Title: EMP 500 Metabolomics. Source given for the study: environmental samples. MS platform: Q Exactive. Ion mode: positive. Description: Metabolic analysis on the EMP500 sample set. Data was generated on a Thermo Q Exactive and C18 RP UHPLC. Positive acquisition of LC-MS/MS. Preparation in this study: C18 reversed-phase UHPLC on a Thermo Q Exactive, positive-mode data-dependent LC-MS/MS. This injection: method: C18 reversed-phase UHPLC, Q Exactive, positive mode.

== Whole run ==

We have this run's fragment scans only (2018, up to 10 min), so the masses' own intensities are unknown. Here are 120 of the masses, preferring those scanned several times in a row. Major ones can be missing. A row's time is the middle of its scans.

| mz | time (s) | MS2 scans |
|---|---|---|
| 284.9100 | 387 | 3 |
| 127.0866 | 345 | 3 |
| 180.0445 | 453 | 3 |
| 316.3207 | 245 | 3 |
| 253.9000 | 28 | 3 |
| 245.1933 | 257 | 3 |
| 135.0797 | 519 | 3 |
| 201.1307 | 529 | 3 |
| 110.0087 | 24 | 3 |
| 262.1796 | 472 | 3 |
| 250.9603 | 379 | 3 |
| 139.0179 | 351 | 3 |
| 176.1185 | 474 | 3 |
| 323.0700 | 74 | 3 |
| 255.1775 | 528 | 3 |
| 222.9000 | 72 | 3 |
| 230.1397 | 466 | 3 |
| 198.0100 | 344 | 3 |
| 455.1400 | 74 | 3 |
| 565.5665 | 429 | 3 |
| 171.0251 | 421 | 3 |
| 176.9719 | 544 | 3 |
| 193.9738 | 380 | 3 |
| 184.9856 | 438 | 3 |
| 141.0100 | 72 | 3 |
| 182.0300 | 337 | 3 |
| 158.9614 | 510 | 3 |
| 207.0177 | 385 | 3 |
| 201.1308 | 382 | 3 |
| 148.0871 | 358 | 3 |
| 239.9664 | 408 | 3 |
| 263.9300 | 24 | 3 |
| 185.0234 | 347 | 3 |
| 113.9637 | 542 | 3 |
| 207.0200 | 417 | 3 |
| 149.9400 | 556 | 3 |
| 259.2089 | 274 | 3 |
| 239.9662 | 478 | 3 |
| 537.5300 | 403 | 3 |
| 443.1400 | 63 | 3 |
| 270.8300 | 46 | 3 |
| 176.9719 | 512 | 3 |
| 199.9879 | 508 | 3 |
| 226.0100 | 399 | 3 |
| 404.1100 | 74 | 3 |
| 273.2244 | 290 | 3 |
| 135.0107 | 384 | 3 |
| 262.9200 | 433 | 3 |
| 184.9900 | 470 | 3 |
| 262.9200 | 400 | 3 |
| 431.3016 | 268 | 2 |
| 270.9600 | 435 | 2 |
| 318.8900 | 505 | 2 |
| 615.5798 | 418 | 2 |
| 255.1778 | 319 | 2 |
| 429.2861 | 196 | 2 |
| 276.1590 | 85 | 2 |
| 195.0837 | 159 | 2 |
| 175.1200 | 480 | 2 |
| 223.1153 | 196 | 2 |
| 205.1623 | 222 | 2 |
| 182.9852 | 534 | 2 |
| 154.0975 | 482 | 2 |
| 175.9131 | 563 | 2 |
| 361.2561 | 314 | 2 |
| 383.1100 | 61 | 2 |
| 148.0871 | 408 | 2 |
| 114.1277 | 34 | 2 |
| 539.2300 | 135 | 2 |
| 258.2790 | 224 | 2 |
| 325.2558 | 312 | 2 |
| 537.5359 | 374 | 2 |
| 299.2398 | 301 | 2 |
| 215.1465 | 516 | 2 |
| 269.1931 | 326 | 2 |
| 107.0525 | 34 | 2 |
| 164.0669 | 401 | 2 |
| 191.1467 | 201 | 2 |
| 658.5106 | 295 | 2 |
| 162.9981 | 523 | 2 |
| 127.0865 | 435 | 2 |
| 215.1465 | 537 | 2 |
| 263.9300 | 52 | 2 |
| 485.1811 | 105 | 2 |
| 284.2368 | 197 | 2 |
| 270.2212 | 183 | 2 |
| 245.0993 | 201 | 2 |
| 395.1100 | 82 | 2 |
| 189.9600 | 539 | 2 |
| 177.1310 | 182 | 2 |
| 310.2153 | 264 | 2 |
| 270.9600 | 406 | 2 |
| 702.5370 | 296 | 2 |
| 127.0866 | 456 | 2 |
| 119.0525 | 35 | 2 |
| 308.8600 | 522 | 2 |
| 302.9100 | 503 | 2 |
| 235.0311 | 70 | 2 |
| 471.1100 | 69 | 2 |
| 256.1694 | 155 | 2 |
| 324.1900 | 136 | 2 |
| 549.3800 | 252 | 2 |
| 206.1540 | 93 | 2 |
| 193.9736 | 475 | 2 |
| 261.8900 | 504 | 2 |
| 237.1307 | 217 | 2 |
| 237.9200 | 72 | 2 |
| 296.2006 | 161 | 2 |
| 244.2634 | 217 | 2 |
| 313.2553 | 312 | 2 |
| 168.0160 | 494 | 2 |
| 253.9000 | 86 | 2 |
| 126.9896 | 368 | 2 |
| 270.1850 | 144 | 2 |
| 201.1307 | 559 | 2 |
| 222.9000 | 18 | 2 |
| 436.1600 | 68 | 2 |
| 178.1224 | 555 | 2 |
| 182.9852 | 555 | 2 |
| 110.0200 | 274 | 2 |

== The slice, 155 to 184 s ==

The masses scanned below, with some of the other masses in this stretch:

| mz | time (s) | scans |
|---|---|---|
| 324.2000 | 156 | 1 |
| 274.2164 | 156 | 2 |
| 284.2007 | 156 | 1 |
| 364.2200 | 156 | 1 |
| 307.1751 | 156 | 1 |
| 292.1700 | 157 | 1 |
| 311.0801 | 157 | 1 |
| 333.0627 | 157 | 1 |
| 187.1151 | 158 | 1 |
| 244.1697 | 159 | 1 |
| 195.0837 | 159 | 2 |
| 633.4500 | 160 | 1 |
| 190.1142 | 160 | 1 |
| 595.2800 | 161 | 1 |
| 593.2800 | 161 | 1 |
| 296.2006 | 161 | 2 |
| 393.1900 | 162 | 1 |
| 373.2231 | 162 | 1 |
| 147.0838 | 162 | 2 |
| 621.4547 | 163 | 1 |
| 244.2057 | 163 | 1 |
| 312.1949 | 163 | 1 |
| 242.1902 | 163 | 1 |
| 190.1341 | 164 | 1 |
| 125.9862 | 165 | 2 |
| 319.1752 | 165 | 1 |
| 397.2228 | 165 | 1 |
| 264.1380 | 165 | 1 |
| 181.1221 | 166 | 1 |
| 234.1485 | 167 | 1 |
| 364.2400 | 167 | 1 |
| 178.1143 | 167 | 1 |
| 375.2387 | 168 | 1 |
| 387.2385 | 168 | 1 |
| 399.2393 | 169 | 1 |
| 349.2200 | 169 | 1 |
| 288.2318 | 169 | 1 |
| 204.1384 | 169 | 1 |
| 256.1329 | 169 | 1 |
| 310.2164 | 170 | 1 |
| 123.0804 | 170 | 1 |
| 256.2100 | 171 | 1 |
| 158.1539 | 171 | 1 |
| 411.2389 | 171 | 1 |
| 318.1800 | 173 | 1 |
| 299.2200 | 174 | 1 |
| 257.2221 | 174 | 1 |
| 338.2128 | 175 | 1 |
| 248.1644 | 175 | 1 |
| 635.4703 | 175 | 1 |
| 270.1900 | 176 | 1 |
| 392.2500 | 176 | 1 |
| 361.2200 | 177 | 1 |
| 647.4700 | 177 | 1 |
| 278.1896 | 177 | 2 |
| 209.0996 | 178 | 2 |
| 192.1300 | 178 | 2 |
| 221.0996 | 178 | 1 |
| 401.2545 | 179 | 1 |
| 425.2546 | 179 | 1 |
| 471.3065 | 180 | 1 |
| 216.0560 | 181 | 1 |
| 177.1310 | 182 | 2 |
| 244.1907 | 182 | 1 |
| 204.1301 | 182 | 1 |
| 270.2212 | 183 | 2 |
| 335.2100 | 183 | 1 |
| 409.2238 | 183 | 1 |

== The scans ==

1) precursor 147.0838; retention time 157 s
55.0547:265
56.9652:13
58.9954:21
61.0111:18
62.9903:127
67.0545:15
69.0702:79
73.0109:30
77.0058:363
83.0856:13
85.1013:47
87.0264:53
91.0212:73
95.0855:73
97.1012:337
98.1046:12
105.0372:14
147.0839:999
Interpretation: Ion formula C7H15OS+; adduct and structure open. Confidence 1.00.
Peak formulas, by exact mass:
  55.0547: C4H7+ loss of C3H8OS
  58.9954: C2H3S+ loss of C5H12O
  61.0111: C2H5S+ loss of C5H10O
  62.9903: CH3OS+ loss of C6H12
  67.0545: C5H7+
  69.0702: C5H9+ loss of C2H6OS
  73.0109: C3H5S+ loss of C4H10O
  77.0058: C2H5OS+ loss of C5H10
  85.1013: C6H13+ loss of CH2OS
  87.0264: C4H7S+ loss of C3H8O
  91.0212: C3H7OS+ loss of C4H8
  95.0855: C7H11+
  97.1012: C7H13+ loss of H2OS
  147.0839: precursor

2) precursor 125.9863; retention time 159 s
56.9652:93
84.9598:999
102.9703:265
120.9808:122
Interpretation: Likely calcium adduct ion: CaC3H4NO2+. Confidence 0.65.

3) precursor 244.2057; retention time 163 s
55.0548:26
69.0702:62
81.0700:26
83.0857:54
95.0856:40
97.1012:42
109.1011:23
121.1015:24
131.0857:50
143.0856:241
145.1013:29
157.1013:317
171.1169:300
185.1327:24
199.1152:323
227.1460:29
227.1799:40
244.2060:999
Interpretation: Ion formula C17H26N+; adduct and structure open. Confidence 0.99.
Peak formulas, by exact mass:
  55.0548: C4H7+
  69.0702: C5H9+
  81.0700: C6H9+
  83.0857: C6H11+
  95.0856: C7H11+
  97.1012: C7H13+
  109.1011: C8H13+
  121.1015: C9H13+
  131.0857: C10H11+
  143.0856: C11H11+
  145.1013: C11H13+ loss of C6H13N
  157.1013: C12H13+ loss of C5H13N
  171.1169: C13H15+ loss of C4H11N
  185.1327: C14H17+ loss of C3H9N
  227.1799: C17H23+ loss of NH3
  244.2060: precursor

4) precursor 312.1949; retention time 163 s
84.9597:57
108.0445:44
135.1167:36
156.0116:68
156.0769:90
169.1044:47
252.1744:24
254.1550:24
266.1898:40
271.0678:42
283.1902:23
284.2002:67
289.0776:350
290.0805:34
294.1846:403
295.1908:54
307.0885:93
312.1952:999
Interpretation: Ion formula probably C20H26NO2+.

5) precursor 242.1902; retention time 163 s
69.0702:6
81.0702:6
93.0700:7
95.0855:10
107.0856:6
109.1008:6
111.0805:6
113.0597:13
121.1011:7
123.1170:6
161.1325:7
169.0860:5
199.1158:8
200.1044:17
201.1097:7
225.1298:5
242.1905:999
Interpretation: Ion formula C17H24N+; adduct and structure open. This scan alone may not settle the call.

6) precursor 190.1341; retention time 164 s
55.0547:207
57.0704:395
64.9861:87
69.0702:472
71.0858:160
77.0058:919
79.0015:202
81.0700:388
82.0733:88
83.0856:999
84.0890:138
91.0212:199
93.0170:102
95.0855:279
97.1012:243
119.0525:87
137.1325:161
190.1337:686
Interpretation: C10H21OS+; most likely C10H20OS as [M+H]+. No structure assigned. What was isolated is the M+1 isotope of that ion. Confidence 0.84.

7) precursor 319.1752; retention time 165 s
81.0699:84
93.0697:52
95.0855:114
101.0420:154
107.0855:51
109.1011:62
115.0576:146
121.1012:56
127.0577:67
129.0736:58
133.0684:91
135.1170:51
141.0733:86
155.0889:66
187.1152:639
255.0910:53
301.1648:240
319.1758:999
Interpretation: Ion formula probably C15H27O7+. This scan alone may not settle the call.

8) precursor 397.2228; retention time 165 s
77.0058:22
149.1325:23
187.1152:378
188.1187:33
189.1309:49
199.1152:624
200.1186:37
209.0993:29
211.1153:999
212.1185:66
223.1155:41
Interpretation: Possibly a dimer of the ion at 199.1152. Tentative formulas, best first: C22H37O2S2+ 0.46.

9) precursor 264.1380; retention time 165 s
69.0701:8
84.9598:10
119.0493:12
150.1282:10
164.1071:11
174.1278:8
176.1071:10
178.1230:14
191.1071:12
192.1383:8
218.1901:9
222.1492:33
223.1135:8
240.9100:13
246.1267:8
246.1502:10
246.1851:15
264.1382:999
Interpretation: Ion formula probably C18H18NO+. This scan alone may not settle the call.

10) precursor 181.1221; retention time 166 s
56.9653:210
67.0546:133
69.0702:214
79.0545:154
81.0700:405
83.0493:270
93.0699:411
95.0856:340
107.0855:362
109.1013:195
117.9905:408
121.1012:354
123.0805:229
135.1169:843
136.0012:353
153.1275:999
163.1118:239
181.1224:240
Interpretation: C11H17O2+; most likely C11H16O2 as [M+H]+. No structure assigned. Confidence 0.84.
Peak formulas, by exact mass:
  67.0546: C5H7+
  69.0702: C5H9+
  79.0545: C6H7+
  81.0700: C6H9+
  83.0493: C5H7O+ loss of C6H10O
  93.0699: C7H9+ loss of C4H8O2
  95.0856: C7H11+ loss of C4H6O2
  107.0855: C8H11+ loss of C3H6O2
  109.1013: C8H13+ loss of C3H4O2
  121.1012: C9H13+ loss of C2H4O2
  123.0805: C8H11O+ loss of C3H6O
  135.1169: C10H15+ loss of CH2O2
  153.1275: C10H17O+ loss of CO
  163.1118: C11H15O+ loss of H2O
  181.1224: precursor
Candidates for C11H16O2 [M+H]+, with the chance of each:
  2-(2,2,6-trimethyl-4-oxocyclohexylidene)acetaldehyde, CC1CC(=O)CC(C)(C)C1=CC=O, p=0.06
  undeca-2,9-dienedial, O=CC=CCCCCCC=CC=O, p=0.04
  none of these, p=0.90

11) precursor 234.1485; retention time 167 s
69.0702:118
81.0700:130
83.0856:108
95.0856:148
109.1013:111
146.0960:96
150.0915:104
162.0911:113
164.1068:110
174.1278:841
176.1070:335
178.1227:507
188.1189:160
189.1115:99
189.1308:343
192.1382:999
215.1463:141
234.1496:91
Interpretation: Ion formula probably C14H20NO2+. Confidence 0.60.
Peak formulas, by exact mass:
  69.0702: C5H9+
  81.0700: C6H9+
  83.0856: C6H11+
  95.0856: C7H11+
  109.1013: C8H13+
  146.0960: C10H12N+ loss of C4H8O2
  150.0915: C9H12NO+ loss of C5H8O
  162.0911: C10H12NO+ loss of C4H8O
  164.1068: C10H14NO+ loss of C4H6O
  174.1278: C12H16N+ loss of C2H4O2
  176.1070: C11H14NO+ loss of C3H6O
  178.1227: C11H16NO+ loss of C3H4O
  188.1189: C13H16O+•
  192.1382: C12H18NO+ loss of C2H2O
  234.1496: precursor

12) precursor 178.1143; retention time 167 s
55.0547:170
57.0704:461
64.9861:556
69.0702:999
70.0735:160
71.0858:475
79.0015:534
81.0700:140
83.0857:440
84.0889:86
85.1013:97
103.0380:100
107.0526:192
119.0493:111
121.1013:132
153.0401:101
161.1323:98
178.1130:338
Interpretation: No confident match or formula.

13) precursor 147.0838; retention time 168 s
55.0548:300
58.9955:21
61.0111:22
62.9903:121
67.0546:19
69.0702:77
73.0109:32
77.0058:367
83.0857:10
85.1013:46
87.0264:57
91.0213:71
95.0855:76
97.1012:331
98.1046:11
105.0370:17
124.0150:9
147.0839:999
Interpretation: C7H15OS+; most likely C7H14OS as [M+H]+. No structure assigned. Confidence 0.85.
Peak formulas, by exact mass:
  55.0548: C4H7+ loss of C3H8OS
  58.9955: C2H3S+ loss of C5H12O
  61.0111: C2H5S+ loss of C5H10O
  62.9903: CH3OS+ loss of C6H12
  67.0546: C5H7+
  69.0702: C5H9+ loss of C2H6OS
  73.0109: C3H5S+ loss of C4H10O
  77.0058: C2H5OS+ loss of C5H10
  85.1013: C6H13+ loss of CH2OS
  87.0264: C4H7S+ loss of C3H8O
  91.0213: C3H7OS+ loss of C4H8
  95.0855: C7H11+
  97.1012: C7H13+ loss of H2OS
  105.0370: C4H9OS+ loss of C3H6
  147.0839: precursor

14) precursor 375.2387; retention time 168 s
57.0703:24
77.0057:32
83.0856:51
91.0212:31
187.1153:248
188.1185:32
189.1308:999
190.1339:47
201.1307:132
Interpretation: Fragments with one fitting formula: 83.0856 C6H11+. Tentative formulas, best first: C20H39O2S2+ 0.32.

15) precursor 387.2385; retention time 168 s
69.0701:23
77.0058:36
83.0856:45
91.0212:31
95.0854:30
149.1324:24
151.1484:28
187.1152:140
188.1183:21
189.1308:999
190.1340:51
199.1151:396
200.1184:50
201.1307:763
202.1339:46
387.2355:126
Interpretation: Ion formula probably C20H35O7+. Another ion of the same compound would help confirm this. Much of the strong signal is not assigned to this ion.

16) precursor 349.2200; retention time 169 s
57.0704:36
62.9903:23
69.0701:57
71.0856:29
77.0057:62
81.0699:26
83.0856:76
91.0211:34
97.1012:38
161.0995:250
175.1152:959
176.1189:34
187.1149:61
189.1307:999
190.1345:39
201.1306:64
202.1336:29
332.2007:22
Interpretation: Possibly a dimer of the ion at 175.1152. Tentative formulas, best first: C21H33O2S+ 0.69. Assuming C21H33O2S+: assigned ions: 201.1306 C11H21OS+, 189.1307 C10H21OS+, 187.1149 C10H19OS+, 175.1152 C9H19OS+, 161.0995 C8H17OS+, 83.0856 C6H11+, 77.0057 C2H5OS+, 69.0701 C5H9+.

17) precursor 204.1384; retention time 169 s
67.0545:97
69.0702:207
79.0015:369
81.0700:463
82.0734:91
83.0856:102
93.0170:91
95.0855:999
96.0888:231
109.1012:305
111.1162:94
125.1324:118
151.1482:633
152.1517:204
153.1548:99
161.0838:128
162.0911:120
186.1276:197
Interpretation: C13H18NO+; most likely C13H17NO as [M+H]+. No structure assigned. Confidence 0.87.
Peak formulas, by exact mass:
  67.0545: C5H7+
  69.0702: C5H9+
  81.0700: C6H9+
  83.0856: C6H11+
  95.0855: C7H11+
  109.1012: C8H13+ loss of C5H5NO
  111.1162: C8H15+ loss of C5H3NO
  161.0838: C10H11NO+•
  162.0911: C10H12NO+ loss of C3H6
  186.1276: C13H16N+ loss of H2O

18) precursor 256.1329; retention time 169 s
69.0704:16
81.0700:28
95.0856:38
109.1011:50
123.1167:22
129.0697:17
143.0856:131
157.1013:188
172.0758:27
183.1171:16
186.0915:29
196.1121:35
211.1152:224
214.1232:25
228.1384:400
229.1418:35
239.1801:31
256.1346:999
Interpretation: Ion formula probably C16H18NO2+. Confidence 0.82.
Peak formulas, by exact mass:
  81.0700: C6H9+
  95.0856: C7H11+
  109.1011: C8H13+
  129.0697: C10H9+
  143.0856: C11H11+
  157.1013: C12H13+ loss of C4H5NO2
  172.0758: C11H10NO+ loss of C5H8O
  183.1171: C14H15+ loss of C2H3NO2
  186.0915: C12H12NO+ loss of C4H6O
  196.1121: C14H14N+ loss of C2H4O2
  214.1232: C14H16NO+ loss of C2H2O
  228.1384: C15H18NO+ loss of CO
  256.1346: precursor

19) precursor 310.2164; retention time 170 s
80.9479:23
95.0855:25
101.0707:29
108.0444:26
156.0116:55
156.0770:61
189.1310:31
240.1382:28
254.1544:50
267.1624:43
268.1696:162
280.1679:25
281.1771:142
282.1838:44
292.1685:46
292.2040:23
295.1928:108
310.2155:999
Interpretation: C21H28NO+; most likely C21H27NO as [M+H]+. No structure assigned. Confidence 0.83.
Peak formulas, by exact mass:
  95.0855: C7H11+
  108.0444: C6H6NO+
  240.1382: C16H18NO+ loss of C5H10
  254.1544: C17H20NO+ loss of C4H8
  267.1624: C18H21NO+•
  268.1696: C18H22NO+ loss of C3H6
  281.1771: C19H23NO+•
  295.1928: C20H25NO+•
  310.2155: precursor
Candidates for C21H27NO [M+H]+, with the chance of each:
  Pseudopteroxazole, CC(C)=CC1CC(C)C2CCC(C)c3c2c1c(C)c1ncoc31, p=0.11
  none of these, p=0.89

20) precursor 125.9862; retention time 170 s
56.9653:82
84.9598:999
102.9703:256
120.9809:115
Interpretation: Likely calcium adduct ion: CaC3H4NO2+. Confidence 0.65.

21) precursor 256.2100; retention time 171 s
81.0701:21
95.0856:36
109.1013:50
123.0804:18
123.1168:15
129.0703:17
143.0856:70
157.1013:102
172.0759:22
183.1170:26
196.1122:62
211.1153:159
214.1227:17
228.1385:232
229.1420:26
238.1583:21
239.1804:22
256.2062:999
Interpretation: Fragments with one fitting formula: 123.1168 C9H15+, 109.1013 C8H13+, 95.0856 C7H11+, 81.0701 C6H9+.

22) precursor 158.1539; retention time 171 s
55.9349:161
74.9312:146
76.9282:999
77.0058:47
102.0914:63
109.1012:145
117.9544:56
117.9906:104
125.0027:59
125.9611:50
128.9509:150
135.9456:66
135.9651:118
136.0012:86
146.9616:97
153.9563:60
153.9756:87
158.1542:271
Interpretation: Ion formula probably C9H20NO+. Much of the strong signal is not assigned to this ion.

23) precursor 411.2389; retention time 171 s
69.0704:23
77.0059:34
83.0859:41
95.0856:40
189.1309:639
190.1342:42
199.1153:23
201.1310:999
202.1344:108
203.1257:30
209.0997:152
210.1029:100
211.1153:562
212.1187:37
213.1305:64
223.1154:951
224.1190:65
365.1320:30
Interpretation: Tentative formulas, best first: C23H39O2S2+ 0.68. Assuming C23H39O2S2+: assigned ions: 223.1154 C13H19OS+, 213.1305 C12H21OS+, 211.1153 C12H19OS+, 209.0997 C12H17OS+, 201.1310 C11H21OS+, 189.1309 C10H21OS+, 95.0856 C7H11+, 83.0859 C6H11+.

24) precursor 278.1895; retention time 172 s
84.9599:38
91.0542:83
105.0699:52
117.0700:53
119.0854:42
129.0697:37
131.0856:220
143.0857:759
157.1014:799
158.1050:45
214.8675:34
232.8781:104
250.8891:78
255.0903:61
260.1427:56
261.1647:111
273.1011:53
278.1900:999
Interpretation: Ion formula probably C20H24N+. Confidence 0.79.
Peak formulas, by exact mass:
  91.0542: C7H7+
  105.0699: C8H9+
  117.0700: C9H9+
  119.0854: C9H11+
  129.0697: C10H9+
  131.0856: C10H11+
  143.0857: C11H11+
  157.1014: C12H13+
  261.1647: C20H21+ loss of NH3
  278.1900: precursor

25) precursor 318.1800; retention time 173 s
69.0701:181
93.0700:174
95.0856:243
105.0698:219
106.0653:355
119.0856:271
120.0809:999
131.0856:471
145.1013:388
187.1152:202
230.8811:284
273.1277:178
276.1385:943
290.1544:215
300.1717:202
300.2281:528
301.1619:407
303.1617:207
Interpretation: Fragments with one fitting formula: 145.1013 C11H13+, 131.0856 C10H11+, 120.0809 C8H10N+, 119.0856 C9H11+, 106.0653 C7H8N+, 105.0698 C8H9+, 95.0856 C7H11+, 93.0700 C7H9+, 69.0701 C5H9+.

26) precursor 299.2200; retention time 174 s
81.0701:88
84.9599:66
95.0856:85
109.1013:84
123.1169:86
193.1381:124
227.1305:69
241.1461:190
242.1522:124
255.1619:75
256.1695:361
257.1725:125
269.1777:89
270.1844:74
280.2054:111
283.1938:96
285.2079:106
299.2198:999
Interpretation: Fragments with one fitting formula: 123.1169 C9H15+, 109.1013 C8H13+, 95.0856 C7H11+, 81.0701 C6H9+.

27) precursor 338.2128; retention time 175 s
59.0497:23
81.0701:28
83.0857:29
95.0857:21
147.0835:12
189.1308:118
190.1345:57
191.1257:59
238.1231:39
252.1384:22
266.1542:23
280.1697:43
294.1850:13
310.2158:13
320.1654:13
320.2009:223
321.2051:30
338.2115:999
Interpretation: Ion formula probably C22H28NO2+. This scan alone may not settle the call. Confidence 0.62.
Peak formulas, by exact mass:
  59.0497: C3H7O+
  81.0701: C6H9+
  83.0857: C6H11+
  95.0857: C7H11+
  238.1231: C16H16NO+
  252.1384: C17H18NO+ loss of C5H10O
  266.1542: C18H20NO+ loss of C4H8O
  280.1697: C19H22NO+ loss of C3H6O
  294.1850: C20H24NO+ loss of C2H4O
  310.2158: C21H28NO+ loss of CO
  320.2009: C22H26NO+ loss of H2O
  338.2115: precursor

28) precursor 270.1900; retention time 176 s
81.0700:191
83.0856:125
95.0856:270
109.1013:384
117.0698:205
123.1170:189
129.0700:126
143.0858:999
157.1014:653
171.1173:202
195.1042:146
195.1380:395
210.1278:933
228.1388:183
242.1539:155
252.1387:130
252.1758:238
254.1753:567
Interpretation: Fragments with one fitting formula: 123.1170 C9H15+, 109.1013 C8H13+, 95.0856 C7H11+, 83.0856 C6H11+, 81.0700 C6H9+.

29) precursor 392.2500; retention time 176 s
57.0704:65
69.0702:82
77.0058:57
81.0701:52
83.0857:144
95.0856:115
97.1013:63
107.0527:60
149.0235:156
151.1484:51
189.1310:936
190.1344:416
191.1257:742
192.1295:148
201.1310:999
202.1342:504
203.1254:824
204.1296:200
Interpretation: Fragments with one fitting formula: 151.1484 C11H19+, 97.1013 C7H13+, 95.0856 C7H11+, 83.0857 C6H11+, 81.0701 C6H9+, 69.0702 C5H9+, 57.0704 C4H9+.

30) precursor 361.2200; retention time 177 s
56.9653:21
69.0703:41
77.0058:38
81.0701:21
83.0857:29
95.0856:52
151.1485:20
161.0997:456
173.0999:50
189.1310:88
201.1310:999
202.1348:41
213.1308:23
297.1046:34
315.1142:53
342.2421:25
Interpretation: Tentative formulas, best first: C22H33O2S+ 0.67. Assuming C22H33O2S+: assigned product ions: 201.1310 C11H21OS+, 189.1310 C10H21OS+, 173.0999 C9H17OS+, 161.0997 C8H17OS+, 95.0856 C7H11+, 69.0703 C5H9+.

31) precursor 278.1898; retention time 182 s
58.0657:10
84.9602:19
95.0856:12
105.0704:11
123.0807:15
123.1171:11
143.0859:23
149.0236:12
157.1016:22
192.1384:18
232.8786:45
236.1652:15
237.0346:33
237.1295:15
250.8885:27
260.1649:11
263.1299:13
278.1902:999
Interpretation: Ion formula probably C20H24N+. This scan alone may not settle the call.

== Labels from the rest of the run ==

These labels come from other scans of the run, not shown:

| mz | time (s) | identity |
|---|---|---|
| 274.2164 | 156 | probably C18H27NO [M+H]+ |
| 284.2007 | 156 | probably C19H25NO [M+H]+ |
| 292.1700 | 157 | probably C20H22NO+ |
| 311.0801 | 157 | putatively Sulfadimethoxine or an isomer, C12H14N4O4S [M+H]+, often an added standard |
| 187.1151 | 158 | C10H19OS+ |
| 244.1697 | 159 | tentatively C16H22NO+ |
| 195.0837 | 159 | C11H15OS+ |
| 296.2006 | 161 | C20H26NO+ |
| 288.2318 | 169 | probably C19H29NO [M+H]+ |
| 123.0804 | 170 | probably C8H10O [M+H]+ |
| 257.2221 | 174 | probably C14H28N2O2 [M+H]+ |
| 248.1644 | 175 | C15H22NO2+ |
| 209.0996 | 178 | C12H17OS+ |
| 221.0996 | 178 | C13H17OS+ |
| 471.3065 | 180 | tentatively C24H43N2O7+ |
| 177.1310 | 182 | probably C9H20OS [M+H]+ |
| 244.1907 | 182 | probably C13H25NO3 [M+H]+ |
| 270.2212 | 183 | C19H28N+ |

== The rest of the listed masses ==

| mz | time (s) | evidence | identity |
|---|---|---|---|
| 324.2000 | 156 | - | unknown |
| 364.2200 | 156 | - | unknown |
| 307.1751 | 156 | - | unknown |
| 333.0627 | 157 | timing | probably [M+Na]+ of the molecule that gives 311.0801 (putatively Sulfadimethoxine or an isomer), often an added standard |
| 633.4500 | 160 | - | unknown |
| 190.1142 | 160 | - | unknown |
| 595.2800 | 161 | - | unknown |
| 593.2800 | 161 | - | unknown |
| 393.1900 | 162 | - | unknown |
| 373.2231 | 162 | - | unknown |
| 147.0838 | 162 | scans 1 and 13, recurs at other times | probably C7H14OS [M+H]+ (perhaps background, or a peak's tail) |
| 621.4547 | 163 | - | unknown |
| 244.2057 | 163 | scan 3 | C17H26N+ |
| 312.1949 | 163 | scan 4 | tentatively C20H26NO2+ |
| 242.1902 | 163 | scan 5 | probably C17H24N+ |
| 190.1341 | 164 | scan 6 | perhaps an isotope peak of C10H21OS+ |
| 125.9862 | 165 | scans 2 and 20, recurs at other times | probably a calcium adduct ion (perhaps background, or a peak's tail) |
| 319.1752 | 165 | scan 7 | tentatively C15H27O7+ |
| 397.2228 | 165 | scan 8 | unknown |
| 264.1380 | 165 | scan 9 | tentatively C18H18NO+ |
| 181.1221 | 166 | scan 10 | probably C11H16O2 [M+H]+ |
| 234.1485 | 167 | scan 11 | tentatively C14H20NO2+ |
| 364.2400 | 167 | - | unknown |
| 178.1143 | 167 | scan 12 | unknown |
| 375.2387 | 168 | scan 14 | unknown |
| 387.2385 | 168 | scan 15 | tentatively C20H35O7+ (the spectrum may be mixed) |
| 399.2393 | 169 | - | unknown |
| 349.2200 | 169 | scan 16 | unknown |
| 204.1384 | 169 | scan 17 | probably C13H17NO [M+H]+ |
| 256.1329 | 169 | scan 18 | tentatively C16H18NO2+ |
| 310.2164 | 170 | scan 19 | probably C21H27NO [M+H]+ |
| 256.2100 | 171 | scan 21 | unknown |
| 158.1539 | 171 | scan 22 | tentatively C9H20NO+ (the spectrum may be mixed) |
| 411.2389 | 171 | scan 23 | unknown |
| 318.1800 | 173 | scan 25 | unknown |
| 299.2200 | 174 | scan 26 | unknown |
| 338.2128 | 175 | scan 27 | tentatively C22H28NO2+ |
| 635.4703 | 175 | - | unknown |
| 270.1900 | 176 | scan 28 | unknown |
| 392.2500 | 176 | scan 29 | unknown |
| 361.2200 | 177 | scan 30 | unknown |
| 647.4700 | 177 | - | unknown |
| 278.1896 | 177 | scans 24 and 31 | tentatively C20H24N+ |
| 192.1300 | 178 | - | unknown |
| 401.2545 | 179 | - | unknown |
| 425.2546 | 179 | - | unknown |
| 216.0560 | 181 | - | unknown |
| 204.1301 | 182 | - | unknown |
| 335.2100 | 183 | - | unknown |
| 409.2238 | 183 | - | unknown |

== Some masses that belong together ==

- At 157 s, 2 masses probably come from one molecule, putatively Sulfadimethoxine or an isomer (C12H14N4O4S), often an added standard: 311.0801 [M+H]+ and 333.0627 [M+Na]+.